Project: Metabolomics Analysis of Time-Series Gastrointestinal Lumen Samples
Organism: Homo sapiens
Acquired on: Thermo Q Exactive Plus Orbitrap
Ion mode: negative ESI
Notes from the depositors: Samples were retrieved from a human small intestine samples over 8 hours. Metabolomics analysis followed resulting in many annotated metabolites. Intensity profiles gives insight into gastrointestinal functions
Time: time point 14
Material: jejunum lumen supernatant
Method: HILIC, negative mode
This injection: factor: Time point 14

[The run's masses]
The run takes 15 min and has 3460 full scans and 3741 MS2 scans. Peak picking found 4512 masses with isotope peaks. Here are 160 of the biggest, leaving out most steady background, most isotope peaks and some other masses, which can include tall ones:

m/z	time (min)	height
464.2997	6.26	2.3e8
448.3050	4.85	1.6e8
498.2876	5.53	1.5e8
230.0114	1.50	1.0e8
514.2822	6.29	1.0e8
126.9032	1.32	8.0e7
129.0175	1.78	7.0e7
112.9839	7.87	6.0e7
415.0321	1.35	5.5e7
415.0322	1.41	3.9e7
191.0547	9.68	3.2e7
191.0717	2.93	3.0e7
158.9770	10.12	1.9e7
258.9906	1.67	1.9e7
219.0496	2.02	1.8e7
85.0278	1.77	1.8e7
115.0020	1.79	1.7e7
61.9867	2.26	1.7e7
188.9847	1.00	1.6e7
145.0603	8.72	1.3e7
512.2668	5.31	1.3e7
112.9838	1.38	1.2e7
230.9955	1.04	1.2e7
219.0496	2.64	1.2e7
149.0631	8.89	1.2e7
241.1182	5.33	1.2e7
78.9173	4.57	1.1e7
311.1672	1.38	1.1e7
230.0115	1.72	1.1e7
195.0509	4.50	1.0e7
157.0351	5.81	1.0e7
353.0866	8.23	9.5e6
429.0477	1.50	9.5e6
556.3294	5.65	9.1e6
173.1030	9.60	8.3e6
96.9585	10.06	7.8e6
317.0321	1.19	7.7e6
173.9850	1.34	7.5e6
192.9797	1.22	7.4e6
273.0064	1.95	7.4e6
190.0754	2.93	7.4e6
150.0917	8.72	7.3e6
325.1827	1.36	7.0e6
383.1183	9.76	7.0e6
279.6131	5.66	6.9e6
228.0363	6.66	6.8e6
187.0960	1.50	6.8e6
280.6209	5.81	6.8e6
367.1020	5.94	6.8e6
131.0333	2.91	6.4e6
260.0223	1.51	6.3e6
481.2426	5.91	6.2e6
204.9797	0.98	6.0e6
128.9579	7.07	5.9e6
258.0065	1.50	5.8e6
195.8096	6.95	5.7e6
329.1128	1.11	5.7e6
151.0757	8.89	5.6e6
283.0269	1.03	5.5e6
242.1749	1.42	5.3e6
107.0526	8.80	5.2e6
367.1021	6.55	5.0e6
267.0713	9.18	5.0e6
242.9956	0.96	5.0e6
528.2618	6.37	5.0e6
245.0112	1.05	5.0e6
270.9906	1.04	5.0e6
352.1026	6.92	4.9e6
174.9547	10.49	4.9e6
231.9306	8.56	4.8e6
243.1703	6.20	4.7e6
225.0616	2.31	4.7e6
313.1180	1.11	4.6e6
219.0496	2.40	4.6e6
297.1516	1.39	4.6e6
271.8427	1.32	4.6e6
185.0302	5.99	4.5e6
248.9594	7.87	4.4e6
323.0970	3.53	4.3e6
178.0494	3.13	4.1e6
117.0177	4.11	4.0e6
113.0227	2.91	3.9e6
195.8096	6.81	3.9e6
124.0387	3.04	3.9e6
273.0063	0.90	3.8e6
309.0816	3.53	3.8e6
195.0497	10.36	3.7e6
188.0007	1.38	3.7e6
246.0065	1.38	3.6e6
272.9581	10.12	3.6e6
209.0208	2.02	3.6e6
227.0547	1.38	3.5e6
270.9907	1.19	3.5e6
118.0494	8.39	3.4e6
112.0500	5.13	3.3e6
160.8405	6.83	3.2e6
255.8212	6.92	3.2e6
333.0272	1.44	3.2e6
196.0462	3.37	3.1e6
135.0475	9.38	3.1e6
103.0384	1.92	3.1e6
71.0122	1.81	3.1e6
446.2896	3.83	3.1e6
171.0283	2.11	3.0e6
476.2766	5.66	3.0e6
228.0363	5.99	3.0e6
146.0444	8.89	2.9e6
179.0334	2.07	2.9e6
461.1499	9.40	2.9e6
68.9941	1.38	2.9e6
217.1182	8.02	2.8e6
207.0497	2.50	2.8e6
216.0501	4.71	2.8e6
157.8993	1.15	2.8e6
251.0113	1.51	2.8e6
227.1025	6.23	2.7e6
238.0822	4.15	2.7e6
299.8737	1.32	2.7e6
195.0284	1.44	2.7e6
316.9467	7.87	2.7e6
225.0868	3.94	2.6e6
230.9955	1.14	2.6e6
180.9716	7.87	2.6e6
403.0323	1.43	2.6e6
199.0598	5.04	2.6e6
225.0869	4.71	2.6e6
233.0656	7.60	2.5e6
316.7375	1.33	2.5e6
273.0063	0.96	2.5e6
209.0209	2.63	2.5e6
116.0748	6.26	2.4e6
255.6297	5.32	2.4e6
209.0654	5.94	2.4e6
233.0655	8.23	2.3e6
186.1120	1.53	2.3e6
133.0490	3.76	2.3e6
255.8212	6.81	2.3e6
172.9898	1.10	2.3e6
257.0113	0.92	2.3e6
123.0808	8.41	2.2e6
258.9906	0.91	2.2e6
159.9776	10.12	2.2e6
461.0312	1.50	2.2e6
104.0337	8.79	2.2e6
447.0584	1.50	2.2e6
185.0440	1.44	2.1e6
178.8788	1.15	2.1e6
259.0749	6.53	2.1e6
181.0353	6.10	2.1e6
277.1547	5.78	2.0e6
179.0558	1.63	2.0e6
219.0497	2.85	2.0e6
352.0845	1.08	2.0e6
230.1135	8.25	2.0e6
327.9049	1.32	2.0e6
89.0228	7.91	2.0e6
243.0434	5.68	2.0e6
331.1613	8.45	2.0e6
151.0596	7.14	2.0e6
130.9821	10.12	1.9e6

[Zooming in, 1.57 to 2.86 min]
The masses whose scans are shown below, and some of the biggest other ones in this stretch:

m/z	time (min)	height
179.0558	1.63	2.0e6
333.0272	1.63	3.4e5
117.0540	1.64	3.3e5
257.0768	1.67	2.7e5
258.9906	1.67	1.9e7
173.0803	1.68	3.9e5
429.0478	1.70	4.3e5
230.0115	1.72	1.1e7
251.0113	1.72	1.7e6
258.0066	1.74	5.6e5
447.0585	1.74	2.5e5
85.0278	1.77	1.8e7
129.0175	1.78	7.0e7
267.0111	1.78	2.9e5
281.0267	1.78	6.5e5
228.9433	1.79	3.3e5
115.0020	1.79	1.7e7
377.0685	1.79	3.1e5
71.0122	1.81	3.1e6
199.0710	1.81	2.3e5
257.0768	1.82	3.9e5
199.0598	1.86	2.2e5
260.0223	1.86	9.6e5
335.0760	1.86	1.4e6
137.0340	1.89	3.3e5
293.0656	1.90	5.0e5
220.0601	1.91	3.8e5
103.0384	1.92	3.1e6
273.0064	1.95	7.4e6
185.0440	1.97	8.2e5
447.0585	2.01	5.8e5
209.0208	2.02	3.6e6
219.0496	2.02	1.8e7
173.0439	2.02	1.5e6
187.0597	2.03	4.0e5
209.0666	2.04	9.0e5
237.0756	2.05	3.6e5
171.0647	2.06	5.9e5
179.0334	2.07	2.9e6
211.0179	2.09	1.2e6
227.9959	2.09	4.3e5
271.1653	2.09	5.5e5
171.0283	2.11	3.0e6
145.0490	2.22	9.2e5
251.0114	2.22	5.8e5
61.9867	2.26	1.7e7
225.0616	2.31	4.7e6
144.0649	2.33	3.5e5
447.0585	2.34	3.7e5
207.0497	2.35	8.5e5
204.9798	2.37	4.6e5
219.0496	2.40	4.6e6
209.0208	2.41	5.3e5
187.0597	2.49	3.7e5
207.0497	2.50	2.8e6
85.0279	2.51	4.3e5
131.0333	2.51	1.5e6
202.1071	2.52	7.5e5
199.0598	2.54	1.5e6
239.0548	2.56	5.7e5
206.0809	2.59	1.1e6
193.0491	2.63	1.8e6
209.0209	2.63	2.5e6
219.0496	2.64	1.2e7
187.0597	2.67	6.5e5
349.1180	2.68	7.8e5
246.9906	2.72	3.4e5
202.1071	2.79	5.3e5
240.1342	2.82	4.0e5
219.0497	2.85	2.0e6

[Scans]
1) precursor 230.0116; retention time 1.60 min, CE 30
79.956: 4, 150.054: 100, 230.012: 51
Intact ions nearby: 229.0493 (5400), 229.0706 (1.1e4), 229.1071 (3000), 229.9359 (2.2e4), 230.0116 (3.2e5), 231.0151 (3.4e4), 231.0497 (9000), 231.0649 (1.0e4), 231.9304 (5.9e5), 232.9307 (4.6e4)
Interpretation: Paracetamol sulfate, CC(=O)Nc1ccc(OS(=O)(=O)O)cc1; C8H9NO5S, [M-H]-. No standard was run.
Peaks:
  150.054: C8H8NO2- (loss of SO3)
  230.012: precursor
Chance of each structure for C8H9NO5S [M-H]-:
  Paracetamol sulfate, CC(=O)Nc1ccc(OS(=O)(=O)O)cc1, p=96%
  something else, p=4%

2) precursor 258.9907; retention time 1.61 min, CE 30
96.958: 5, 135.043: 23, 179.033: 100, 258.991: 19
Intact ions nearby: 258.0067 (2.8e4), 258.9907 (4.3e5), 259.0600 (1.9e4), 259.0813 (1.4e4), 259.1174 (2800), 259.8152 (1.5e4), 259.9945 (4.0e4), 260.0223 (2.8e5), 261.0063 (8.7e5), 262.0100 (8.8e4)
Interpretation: C9H7O7S-; most likely C9H8O7S as [M-H]-. No structure assigned.
Peaks:
  96.958: HO4S- (loss of C9H6O3)
  135.043: C8H7O2- (loss of CO5S)
  179.033: C9H7O4- (loss of SO3)
  258.991: precursor

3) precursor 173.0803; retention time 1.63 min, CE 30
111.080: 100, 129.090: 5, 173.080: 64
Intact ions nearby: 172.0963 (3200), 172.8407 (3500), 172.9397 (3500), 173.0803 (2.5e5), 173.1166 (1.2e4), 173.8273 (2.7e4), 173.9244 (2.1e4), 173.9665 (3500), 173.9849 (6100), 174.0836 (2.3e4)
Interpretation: Likely Suberic acid, O=C(O)CCCCCCC(=O)O (C8H14O4, [M-H]-). Likely class: Fatty Acyls.
Peaks:
  111.080: C7H11O- (loss of CH2O3)
  129.090: C7H13O2- (loss of CO2)
  173.080: precursor
Chance of each structure for C8H14O4 [M-H]-:
  Suberic acid, O=C(O)CCCCCCC(=O)O, p=81%
  something else, p=19%

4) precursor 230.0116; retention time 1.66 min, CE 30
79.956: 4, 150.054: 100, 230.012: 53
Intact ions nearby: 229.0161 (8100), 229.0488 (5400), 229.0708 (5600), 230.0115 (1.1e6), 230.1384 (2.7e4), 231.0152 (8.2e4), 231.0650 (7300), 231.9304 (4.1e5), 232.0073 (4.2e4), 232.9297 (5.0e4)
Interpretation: Paracetamol sulfate, CC(=O)Nc1ccc(OS(=O)(=O)O)cc1; C8H9NO5S, [M-H]-. No standard was run.
Peaks:
  150.054: C8H8NO2- (loss of SO3)
  230.012: precursor
Chance of each structure for C8H9NO5S [M-H]-:
  Paracetamol sulfate, CC(=O)Nc1ccc(OS(=O)(=O)O)cc1, p=96%
  something else, p=4%

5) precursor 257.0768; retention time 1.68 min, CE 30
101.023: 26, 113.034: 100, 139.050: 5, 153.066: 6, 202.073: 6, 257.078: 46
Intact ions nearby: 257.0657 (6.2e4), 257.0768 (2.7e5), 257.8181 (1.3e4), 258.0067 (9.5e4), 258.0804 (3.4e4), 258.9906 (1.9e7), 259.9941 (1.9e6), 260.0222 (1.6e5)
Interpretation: C10H13N2O6-; most likely C10H14N2O6 as [M-H]-. No structure assigned.
Peaks:
  101.023: C4H5O3- (loss of C6H8N2O3)
  113.034: C4H5N2O2- (loss of C6H8O4)
  139.050: C6H7N2O2- (loss of C4H6O4)
  153.066: C7H9N2O2- (loss of C3H4O4)
  257.078: precursor

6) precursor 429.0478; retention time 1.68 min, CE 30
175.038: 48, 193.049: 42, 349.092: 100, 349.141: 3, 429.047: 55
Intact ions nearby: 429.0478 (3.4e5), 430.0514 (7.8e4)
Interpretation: C17H17O11S-; most likely C17H18O11S as [M-H]-. No structure assigned.
Peaks:
  175.038: C10H7O3-
  193.049: C10H9O4-
  349.092: C17H17O8- (loss of SO3)
  429.047: precursor
Chance of each structure for C17H18O11S [M-H]-:
  COc1cc(C=CC(=O)OC2CC3(O)CC(OC3=O)C2O)ccc1OS(=O)(=O)O (in silico), p=13%
  COc1cc(C=CC(=O)OC2C(O)CC3(O)CC2OC3=O)ccc1OS(=O)(=O)O (in silico), p=4%
  COc1cc(C=CC(=O)OC2CC(C(=O)O)=CC(O)C2OS(=O)(=O)O)ccc1O (in silico), p=3%
  something else, p=80%

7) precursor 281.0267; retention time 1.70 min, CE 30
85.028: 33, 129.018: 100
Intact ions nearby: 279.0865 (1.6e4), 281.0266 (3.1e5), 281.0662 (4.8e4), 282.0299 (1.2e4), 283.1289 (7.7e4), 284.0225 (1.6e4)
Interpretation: Ion formula probably C10H10NaO8-. This ion alone may not settle the call.
Peaks:
  85.028: C4H5O2- (loss of C6H5NaO6)
  129.018: C5H5O4- (loss of C5H5NaO4)

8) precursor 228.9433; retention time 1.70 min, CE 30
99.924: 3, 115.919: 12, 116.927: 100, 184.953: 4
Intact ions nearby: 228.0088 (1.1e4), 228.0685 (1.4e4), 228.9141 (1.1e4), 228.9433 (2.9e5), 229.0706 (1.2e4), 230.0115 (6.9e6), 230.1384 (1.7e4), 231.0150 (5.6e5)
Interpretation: Reads as inorganic or metal-containing ion.

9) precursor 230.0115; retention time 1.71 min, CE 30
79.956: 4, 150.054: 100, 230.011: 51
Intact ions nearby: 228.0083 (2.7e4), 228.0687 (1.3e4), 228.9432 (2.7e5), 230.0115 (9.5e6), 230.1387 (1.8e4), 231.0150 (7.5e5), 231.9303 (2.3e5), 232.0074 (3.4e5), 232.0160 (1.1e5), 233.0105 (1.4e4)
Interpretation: Paracetamol sulfate, CC(=O)Nc1ccc(OS(=O)(=O)O)cc1; C8H9NO5S, [M-H]-. No standard was run.
Peaks:
  150.054: C8H8NO2- (loss of SO3)
  230.011: precursor
Chance of each structure for C8H9NO5S [M-H]-:
  Paracetamol sulfate, CC(=O)Nc1ccc(OS(=O)(=O)O)cc1, p=96%
  something else, p=4%

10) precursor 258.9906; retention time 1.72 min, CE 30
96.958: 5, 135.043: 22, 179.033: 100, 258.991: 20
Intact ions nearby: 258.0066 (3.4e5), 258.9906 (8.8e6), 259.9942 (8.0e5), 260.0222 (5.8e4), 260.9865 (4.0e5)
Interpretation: C9H7O7S-; most likely C9H8O7S as [M-H]-. No structure assigned.
Peaks:
  96.958: HO4S- (loss of C9H6O3)
  135.043: C8H7O2- (loss of CO5S)
  179.033: C9H7O4- (loss of SO3)
  258.991: precursor

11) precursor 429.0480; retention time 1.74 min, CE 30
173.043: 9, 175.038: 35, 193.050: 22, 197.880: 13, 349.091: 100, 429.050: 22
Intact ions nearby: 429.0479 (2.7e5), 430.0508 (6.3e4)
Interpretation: C17H17O11S-; most likely C17H18O11S as [M-H]-. No structure assigned.
Peaks:
  173.043: C7H9O5-
  175.038: C10H7O3-
  193.050: C10H9O4-
  349.091: C17H17O8- (loss of SO3)
  429.050: precursor
Chance of each structure for C17H18O11S [M-H]-:
  COc1cc(C=CC(=O)OC2CC3(O)CC(OC3=O)C2O)ccc1OS(=O)(=O)O (in silico), p=13%
  COc1cc(C=CC(=O)OC2C(O)CC3(O)CC2OC3=O)ccc1OS(=O)(=O)O (in silico), p=4%
  COc1cc(C=CC(=O)OC2CC(C(=O)O)=CC(O)C2OS(=O)(=O)O)ccc1O (in silico), p=3%
  something else, p=80%

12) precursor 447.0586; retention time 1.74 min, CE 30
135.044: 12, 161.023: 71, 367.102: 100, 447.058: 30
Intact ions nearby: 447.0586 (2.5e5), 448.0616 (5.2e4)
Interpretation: C17H19O12S-; most likely C17H20O12S as [M-H]-. No structure assigned.
Peaks:
  135.044: C8H7O2-
  161.023: C9H5O3-
  367.102: C17H19O9- (loss of SO3)
  447.058: precursor

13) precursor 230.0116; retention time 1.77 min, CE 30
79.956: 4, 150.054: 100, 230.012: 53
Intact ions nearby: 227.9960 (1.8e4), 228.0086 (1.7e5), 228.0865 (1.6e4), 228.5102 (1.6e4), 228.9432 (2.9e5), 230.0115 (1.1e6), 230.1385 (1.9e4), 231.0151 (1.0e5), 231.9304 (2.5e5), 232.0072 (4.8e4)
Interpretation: C8H8NO5S-; most likely C8H9NO5S as [M-H]-. No structure assigned.
Peaks:
  150.054: C8H8NO2- (loss of SO3)
  230.012: precursor
Chance of each structure for C8H9NO5S [M-H]-:
  Paracetamol sulfate, CC(=O)Nc1ccc(OS(=O)(=O)O)cc1, p=14%
  Benzeneacetamide-4-O-sulphate, NC(=O)Cc1ccc(OS(=O)(=O)O)cc1, p=4%
  something else, p=82%

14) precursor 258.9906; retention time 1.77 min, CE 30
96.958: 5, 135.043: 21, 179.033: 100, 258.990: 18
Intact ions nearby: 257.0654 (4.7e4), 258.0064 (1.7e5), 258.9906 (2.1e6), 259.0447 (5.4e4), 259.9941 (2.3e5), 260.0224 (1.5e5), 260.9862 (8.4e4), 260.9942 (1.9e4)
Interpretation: C9H7O7S-; most likely C9H8O7S as [M-H]-. No structure assigned.
Peaks:
  96.958: HO4S- (loss of C9H6O3)
  135.043: C8H7O2- (loss of CO5S)
  179.033: C9H7O4- (loss of SO3)
  258.990: precursor

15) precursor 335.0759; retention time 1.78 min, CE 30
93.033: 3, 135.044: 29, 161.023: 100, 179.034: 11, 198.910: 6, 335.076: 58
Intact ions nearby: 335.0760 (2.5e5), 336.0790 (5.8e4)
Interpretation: Ion formula probably C16H15O8-.
Peaks:
  135.044: C8H7O2-
  161.023: C9H5O3- (loss of C7H10O5)
  179.034: C9H7O4- (loss of C7H8O4)
  335.076: precursor

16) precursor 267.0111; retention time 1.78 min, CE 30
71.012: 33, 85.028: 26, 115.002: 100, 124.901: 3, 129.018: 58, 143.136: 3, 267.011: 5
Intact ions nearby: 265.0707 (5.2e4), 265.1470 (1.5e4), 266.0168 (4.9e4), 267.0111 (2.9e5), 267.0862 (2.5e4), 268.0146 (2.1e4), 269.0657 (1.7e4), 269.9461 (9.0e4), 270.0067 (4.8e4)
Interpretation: By mass alone: 115.002 C4H3O4-, 85.028 C4H5O2-, 71.012 C3H3O2-.

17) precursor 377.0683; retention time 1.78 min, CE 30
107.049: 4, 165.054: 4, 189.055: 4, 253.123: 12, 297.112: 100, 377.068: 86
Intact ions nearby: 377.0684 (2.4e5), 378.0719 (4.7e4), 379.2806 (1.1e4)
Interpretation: C18H17O7S-; most likely C18H18O7S as [M-H]-. No structure assigned.
Peaks:
  165.054: C9H9O3-
  297.112: C18H17O4- (loss of SO3)
  377.068: precursor
Chance of each structure for C18H18O7S [M-H]-:
  Enterolactone 3''-sulfate, O=C1OCC(Cc2cccc(OS(=O)(=O)O)c2)C1Cc1cccc(O)c1, p=27%
  Enterolactone 3'-sulfate, O=C1OCC(Cc2cccc(O)c2)C1Cc1cccc(OS(=O)(=O)O)c1, p=27%
  something else, p=46%

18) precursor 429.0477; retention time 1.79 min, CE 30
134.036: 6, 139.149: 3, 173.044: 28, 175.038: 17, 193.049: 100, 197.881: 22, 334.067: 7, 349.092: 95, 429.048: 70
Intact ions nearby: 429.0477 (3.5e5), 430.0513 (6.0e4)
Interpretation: C17H17O11S-; most likely C17H18O11S as [M-H]-. No structure assigned. Likely class: Cinnamic acids and derivatives.
Peaks:
  173.044: C7H9O5-
  175.038: C10H7O3-
  193.049: C10H9O4-
  349.092: C17H17O8- (loss of SO3)
  429.048: precursor
Chance of each structure for C17H18O11S [M-H]-:
  COc1cc(C=CC(=O)OC2CC3(O)CC(OC3=O)C2O)ccc1OS(=O)(=O)O (in silico), p=13%
  COc1cc(C=CC(=O)OC2C(O)CC3(O)CC2OC3=O)ccc1OS(=O)(=O)O (in silico), p=4%
  COc1cc(C=CC(=O)OC2CC(C(=O)O)=CC(O)C2OS(=O)(=O)O)ccc1O (in silico), p=3%
  something else, p=80%

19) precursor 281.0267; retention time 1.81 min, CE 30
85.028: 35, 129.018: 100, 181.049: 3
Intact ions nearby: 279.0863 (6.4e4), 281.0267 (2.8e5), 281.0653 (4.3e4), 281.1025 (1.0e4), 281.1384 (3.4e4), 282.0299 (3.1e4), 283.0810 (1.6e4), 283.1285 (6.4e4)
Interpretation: Ion formula probably C10H10NaO8-. This ion alone may not settle the call.
Peaks:
  85.028: C4H5O2- (loss of C6H5NaO6)
  129.018: C5H5O4- (loss of C5H5NaO4)

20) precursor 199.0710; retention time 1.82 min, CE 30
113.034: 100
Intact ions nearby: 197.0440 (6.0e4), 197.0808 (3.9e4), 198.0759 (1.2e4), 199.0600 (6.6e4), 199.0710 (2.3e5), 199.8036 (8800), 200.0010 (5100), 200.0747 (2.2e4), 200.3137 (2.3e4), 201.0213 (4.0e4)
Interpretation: Ion formula probably C8H11N2O4-.
Peaks:
  113.034: C4H5N2O2- (loss of C4H6O2)

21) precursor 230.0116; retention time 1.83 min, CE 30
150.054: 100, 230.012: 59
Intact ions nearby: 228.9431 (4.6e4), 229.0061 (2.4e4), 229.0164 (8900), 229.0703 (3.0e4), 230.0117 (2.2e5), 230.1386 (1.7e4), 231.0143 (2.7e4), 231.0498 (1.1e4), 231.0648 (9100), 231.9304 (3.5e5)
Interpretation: [M-H]- of C8H9NO5S; a weak lead is Paracetamol sulfate, CC(=O)Nc1ccc(OS(=O)(=O)O)cc1 or something close to it.
Peaks:
  150.054: C8H8NO2- (loss of SO3)
  230.012: precursor
Chance of each structure for C8H9NO5S [M-H]-:
  Paracetamol sulfate, CC(=O)Nc1ccc(OS(=O)(=O)O)cc1, p=48%
  something else, p=52%

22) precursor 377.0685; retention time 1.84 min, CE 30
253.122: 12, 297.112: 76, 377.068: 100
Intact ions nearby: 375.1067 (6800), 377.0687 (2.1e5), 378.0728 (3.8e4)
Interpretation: C18H17O7S-; most likely C18H18O7S as [M-H]-. No structure assigned.

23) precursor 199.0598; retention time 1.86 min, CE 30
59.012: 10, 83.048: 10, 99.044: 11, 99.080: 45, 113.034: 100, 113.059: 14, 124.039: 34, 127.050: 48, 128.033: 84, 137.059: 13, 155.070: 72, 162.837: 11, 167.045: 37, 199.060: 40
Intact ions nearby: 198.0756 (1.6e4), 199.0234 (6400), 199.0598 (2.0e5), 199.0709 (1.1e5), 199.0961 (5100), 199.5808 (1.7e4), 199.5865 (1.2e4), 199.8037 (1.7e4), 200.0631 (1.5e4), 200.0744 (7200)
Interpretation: Ion formula probably C9H11O5-. This scan alone may not settle the call. Much of the strong signal is not assigned to this ion.

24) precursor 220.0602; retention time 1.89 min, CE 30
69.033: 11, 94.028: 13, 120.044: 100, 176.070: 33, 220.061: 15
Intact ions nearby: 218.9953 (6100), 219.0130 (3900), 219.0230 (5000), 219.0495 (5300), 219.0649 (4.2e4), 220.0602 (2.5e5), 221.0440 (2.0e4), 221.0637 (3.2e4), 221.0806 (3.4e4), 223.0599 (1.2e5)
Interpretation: Ion formula probably C11H10NO4-.
Peaks:
  69.033: C4H5O- (loss of C7H5NO3)
  94.028: C5H4NO- (loss of C6H6O3)
  120.044: C7H6NO- (loss of C4H4O3)
  176.070: C10H10NO2- (loss of CO2)
  220.061: precursor

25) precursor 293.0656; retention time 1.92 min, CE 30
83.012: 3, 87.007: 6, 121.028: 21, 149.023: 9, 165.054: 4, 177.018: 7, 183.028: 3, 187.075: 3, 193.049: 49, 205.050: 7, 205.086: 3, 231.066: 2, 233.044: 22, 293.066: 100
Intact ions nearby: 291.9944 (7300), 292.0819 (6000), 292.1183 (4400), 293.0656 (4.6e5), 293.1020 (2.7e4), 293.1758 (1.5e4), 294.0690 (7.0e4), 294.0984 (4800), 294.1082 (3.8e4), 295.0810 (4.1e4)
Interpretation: The ion is C14H13O7-.
Peaks:
  121.028: C7H5O2- (loss of C7H8O5)
  149.023: C8H5O3- (loss of C6H8O4)
  165.054: C9H9O3- (loss of C5H4O4)
  177.018: C9H5O4- (loss of C5H8O3)
  183.028: C8H7O5- (loss of C6H6O2)
  187.075: C12H11O2- (loss of C2H2O5)
  193.049: C10H9O4- (loss of C4H4O3)
  205.050: C11H9O4- (loss of C3H4O3)
  233.044: C12H9O5- (loss of C2H4O2)
  293.066: precursor

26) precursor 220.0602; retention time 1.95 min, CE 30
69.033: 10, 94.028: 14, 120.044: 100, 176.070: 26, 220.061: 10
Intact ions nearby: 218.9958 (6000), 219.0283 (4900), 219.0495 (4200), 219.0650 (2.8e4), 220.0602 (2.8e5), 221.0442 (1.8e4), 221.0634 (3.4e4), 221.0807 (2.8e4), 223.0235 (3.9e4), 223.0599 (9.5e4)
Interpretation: Ion formula probably C11H10NO4-.
Peaks:
  69.033: C4H5O- (loss of C7H5NO3)
  94.028: C5H4NO- (loss of C6H6O3)
  120.044: C7H6NO- (loss of C4H4O3)
  176.070: C10H10NO2- (loss of CO2)
  220.061: precursor

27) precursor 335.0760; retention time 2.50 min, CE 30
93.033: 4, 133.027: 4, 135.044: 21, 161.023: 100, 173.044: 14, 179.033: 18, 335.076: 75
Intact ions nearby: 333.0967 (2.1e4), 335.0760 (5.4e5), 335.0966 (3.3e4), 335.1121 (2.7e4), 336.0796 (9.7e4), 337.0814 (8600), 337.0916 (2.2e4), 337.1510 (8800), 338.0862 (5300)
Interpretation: C16H15O8-; most likely C16H16O8 as [M-H]-. No structure assigned. Likely class: Cinnamic acids and derivatives.
Peaks:
  135.044: C8H7O2-
  161.023: C9H5O3- (loss of C7H10O5)
  173.044: C7H9O5- (loss of C9H6O3)
  179.033: C9H7O4- (loss of C7H8O4)
  335.076: precursor
Chance of each structure for C16H16O8 [M-H]-:
  3-Caffeoylquinic acid lactone, O=C(C=Cc1ccc(O)c(O)c1)OC1CC2(O)CC(OC2=O)C1O, p=10%
  4-Caffeoyl-1,5-quinide, O=C(C=Cc1ccc(O)c(O)c1)OC1C(O)CC2(O)CC1OC2=O, p=9%
  4-o-caffeoylshikimic acid, O=C(C=Cc1ccc(O)c(O)c1)OC1C(O)C=C(C(=O)O)CC1O, p=4%
  Dactylifric acid, O=C(C=Cc1ccc(O)c(O)c1)OC1C=C(C(=O)O)CC(O)C1O, p=4%
  O=C(C=Cc1ccc(O)c(O)c1)OC1CC2(O)CC(O)C1OC2=O, p=3%
  something else, p=70%

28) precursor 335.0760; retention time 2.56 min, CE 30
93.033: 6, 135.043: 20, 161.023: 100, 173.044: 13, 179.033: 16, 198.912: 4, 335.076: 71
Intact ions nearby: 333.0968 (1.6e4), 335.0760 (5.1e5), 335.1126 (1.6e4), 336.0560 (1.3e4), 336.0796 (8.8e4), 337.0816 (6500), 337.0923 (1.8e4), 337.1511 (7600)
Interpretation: C16H15O8-; most likely C16H16O8 as [M-H]-. No structure assigned.
Peaks:
  93.033: C6H5O-
  135.043: C8H7O2-
  161.023: C9H5O3- (loss of C7H10O5)
  173.044: C7H9O5- (loss of C9H6O3)
  179.033: C9H7O4- (loss of C7H8O4)
  335.076: precursor
Chance of each structure for C16H16O8 [M-H]-:
  3-Caffeoylquinic acid lactone, O=C(C=Cc1ccc(O)c(O)c1)OC1CC2(O)CC(OC2=O)C1O, p=10%
  4-Caffeoyl-1,5-quinide, O=C(C=Cc1ccc(O)c(O)c1)OC1C(O)CC2(O)CC1OC2=O, p=9%
  4-o-caffeoylshikimic acid, O=C(C=Cc1ccc(O)c(O)c1)OC1C(O)C=C(C(=O)O)CC1O, p=4%
  Dactylifric acid, O=C(C=Cc1ccc(O)c(O)c1)OC1C=C(C(=O)O)CC(O)C1O, p=4%
  O=C(C=Cc1ccc(O)c(O)c1)OC1CC2(O)CC(O)C1OC2=O, p=3%
  something else, p=70%

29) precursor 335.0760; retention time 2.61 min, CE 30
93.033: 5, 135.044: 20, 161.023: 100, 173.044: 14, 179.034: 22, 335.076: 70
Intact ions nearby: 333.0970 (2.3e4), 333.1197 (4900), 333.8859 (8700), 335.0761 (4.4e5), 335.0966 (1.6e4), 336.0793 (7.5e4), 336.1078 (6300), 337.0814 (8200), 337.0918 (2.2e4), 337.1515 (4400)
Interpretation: C16H15O8-; most likely C16H16O8 as [M-H]-. No structure assigned. Likely class: Cinnamic acids and derivatives.
Peaks:
  93.033: C6H5O-
  135.044: C8H7O2-
  161.023: C9H5O3- (loss of C7H10O5)
  173.044: C7H9O5- (loss of C9H6O3)
  179.034: C9H7O4- (loss of C7H8O4)
  335.076: precursor
Chance of each structure for C16H16O8 [M-H]-:
  3-Caffeoylquinic acid lactone, O=C(C=Cc1ccc(O)c(O)c1)OC1CC2(O)CC(OC2=O)C1O, p=10%
  4-Caffeoyl-1,5-quinide, O=C(C=Cc1ccc(O)c(O)c1)OC1C(O)CC2(O)CC1OC2=O, p=9%
  4-o-caffeoylshikimic acid, O=C(C=Cc1ccc(O)c(O)c1)OC1C(O)C=C(C(=O)O)CC1O, p=4%
  Dactylifric acid, O=C(C=Cc1ccc(O)c(O)c1)OC1C=C(C(=O)O)CC(O)C1O, p=4%
  O=C(C=Cc1ccc(O)c(O)c1)OC1CC2(O)CC(O)C1OC2=O, p=3%
  something else, p=70%

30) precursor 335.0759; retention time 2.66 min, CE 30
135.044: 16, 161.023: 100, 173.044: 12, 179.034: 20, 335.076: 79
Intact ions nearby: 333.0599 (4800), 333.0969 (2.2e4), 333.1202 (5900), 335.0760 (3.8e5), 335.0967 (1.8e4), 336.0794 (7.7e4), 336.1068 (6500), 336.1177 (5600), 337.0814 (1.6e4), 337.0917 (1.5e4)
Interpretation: C16H15O8-; most likely C16H16O8 as [M-H]-. No structure assigned.
Peaks:
  135.044: C8H7O2-
  161.023: C9H5O3- (loss of C7H10O5)
  173.044: C7H9O5- (loss of C9H6O3)
  179.034: C9H7O4- (loss of C7H8O4)
  335.076: precursor
Chance of each structure for C16H16O8 [M-H]-:
  3-Caffeoylquinic acid lactone, O=C(C=Cc1ccc(O)c(O)c1)OC1CC2(O)CC(OC2=O)C1O, p=10%
  4-Caffeoyl-1,5-quinide, O=C(C=Cc1ccc(O)c(O)c1)OC1C(O)CC2(O)CC1OC2=O, p=9%
  4-o-caffeoylshikimic acid, O=C(C=Cc1ccc(O)c(O)c1)OC1C(O)C=C(C(=O)O)CC1O, p=4%
  Dactylifric acid, O=C(C=Cc1ccc(O)c(O)c1)OC1C=C(C(=O)O)CC(O)C1O, p=4%
  O=C(C=Cc1ccc(O)c(O)c1)OC1CC2(O)CC(O)C1OC2=O, p=3%
  something else, p=70%

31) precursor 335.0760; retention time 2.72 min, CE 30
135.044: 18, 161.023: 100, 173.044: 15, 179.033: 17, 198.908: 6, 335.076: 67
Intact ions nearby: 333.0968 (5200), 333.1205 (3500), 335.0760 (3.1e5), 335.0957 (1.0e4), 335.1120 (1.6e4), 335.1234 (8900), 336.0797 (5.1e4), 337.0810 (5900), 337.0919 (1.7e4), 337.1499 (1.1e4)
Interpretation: C16H15O8-; most likely C16H16O8 as [M-H]-. No structure assigned.
Peaks:
  135.044: C8H7O2-
  161.023: C9H5O3- (loss of C7H10O5)
  173.044: C7H9O5- (loss of C9H6O3)
  179.033: C9H7O4- (loss of C7H8O4)
  335.076: precursor
Chance of each structure for C16H16O8 [M-H]-:
  3-Caffeoylquinic acid lactone, O=C(C=Cc1ccc(O)c(O)c1)OC1CC2(O)CC(OC2=O)C1O, p=10%
  4-Caffeoyl-1,5-quinide, O=C(C=Cc1ccc(O)c(O)c1)OC1C(O)CC2(O)CC1OC2=O, p=9%
  4-o-caffeoylshikimic acid, O=C(C=Cc1ccc(O)c(O)c1)OC1C(O)C=C(C(=O)O)CC1O, p=4%
  Dactylifric acid, O=C(C=Cc1ccc(O)c(O)c1)OC1C=C(C(=O)O)CC(O)C1O, p=4%
  O=C(C=Cc1ccc(O)c(O)c1)OC1CC2(O)CC(O)C1OC2=O, p=3%
  something else, p=70%

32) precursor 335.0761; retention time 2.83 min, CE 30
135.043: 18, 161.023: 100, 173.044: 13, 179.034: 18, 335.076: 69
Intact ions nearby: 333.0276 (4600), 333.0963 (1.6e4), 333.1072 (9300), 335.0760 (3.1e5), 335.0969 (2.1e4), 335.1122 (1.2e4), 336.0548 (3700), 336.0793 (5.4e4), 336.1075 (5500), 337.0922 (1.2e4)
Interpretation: C16H15O8-; most likely C16H16O8 as [M-H]-. No structure assigned. Likely class: Cinnamic acids and derivatives.
Peaks:
  135.043: C8H7O2-
  161.023: C9H5O3- (loss of C7H10O5)
  173.044: C7H9O5- (loss of C9H6O3)
  179.034: C9H7O4- (loss of C7H8O4)
  335.076: precursor
Chance of each structure for C16H16O8 [M-H]-:
  3-Caffeoylquinic acid lactone, O=C(C=Cc1ccc(O)c(O)c1)OC1CC2(O)CC(OC2=O)C1O, p=10%
  4-Caffeoyl-1,5-quinide, O=C(C=Cc1ccc(O)c(O)c1)OC1C(O)CC2(O)CC1OC2=O, p=9%
  4-o-caffeoylshikimic acid, O=C(C=Cc1ccc(O)c(O)c1)OC1C(O)C=C(C(=O)O)CC1O, p=4%
  Dactylifric acid, O=C(C=Cc1ccc(O)c(O)c1)OC1C=C(C(=O)O)CC(O)C1O, p=4%
  O=C(C=Cc1ccc(O)c(O)c1)OC1CC2(O)CC(O)C1OC2=O, p=3%
  something else, p=70%

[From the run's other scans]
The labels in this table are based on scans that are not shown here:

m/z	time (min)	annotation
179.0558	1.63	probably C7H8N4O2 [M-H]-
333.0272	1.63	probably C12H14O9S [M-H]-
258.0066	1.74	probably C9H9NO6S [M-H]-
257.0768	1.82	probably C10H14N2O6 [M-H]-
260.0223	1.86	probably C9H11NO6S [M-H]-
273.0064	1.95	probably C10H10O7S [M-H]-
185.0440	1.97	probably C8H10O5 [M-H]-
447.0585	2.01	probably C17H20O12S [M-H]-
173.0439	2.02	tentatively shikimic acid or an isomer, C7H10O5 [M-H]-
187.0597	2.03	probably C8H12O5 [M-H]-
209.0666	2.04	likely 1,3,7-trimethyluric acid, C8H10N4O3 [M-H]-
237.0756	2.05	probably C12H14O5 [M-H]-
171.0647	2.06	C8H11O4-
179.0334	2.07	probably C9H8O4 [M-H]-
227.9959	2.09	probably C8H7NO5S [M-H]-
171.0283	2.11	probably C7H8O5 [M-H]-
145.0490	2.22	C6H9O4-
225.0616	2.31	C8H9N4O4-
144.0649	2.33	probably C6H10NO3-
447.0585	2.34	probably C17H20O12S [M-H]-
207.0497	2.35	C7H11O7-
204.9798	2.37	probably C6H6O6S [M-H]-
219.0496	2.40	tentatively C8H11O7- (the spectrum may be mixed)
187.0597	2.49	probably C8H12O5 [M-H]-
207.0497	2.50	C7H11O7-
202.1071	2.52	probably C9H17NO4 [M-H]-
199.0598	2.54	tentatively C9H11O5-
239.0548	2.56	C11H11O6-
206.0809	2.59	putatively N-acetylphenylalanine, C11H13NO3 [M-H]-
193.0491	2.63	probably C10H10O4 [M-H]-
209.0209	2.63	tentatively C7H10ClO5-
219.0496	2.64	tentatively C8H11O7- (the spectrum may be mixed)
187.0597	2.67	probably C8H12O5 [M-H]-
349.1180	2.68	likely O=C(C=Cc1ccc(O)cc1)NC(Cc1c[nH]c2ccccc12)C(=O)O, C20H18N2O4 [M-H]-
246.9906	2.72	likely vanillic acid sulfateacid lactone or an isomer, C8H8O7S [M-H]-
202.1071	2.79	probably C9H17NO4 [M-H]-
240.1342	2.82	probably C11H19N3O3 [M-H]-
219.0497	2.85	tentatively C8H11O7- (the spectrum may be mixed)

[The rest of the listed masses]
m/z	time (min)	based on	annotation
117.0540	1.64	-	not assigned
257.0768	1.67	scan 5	probably C10H14N2O6 [M-H]-
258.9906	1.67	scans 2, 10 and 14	probably C9H8O7S [M-H]-
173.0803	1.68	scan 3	likely Suberic acid, C8H14O4 [M-H]-
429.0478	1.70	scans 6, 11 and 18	probably C17H18O11S [M-H]-
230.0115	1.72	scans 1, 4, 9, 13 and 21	Paracetamol sulfate, C8H9NO5S [M-H]-
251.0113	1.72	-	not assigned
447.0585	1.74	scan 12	probably C17H20O12S [M-H]-
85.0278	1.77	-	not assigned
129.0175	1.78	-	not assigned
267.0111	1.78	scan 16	not assigned
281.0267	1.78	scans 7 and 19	tentatively C10H10NaO8-
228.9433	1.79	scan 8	probably an inorganic or metal-containing ion
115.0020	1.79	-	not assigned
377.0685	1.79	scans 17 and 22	probably C18H18O7S [M-H]-
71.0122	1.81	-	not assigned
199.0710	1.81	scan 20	tentatively C8H11N2O4-
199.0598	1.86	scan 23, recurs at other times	tentatively C9H11O5- (the spectrum may be mixed) (perhaps background, or a peak's tail)
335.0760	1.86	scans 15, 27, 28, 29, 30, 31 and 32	probably C16H16O8 [M-H]-
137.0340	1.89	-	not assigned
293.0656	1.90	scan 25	C14H13O7-
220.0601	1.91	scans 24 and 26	tentatively C11H10NO4-
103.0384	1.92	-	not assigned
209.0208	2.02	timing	probably [M+Cl]- of the molecule that gives 173.0439 (tentatively shikimic acid or an isomer)
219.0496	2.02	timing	probably [M+HCOO]- of the molecule that gives 173.0439 (tentatively shikimic acid or an isomer)
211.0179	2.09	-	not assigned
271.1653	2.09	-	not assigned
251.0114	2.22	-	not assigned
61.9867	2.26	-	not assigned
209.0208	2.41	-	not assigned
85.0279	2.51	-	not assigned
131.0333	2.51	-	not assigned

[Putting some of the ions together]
- At 2.02 min, 3 masses probably come from one molecule, tentatively shikimic acid or an isomer (C7H10O5): 173.0439 [M-H]-, 219.0496 [M+HCOO]- and 209.0208 [M+Cl]-.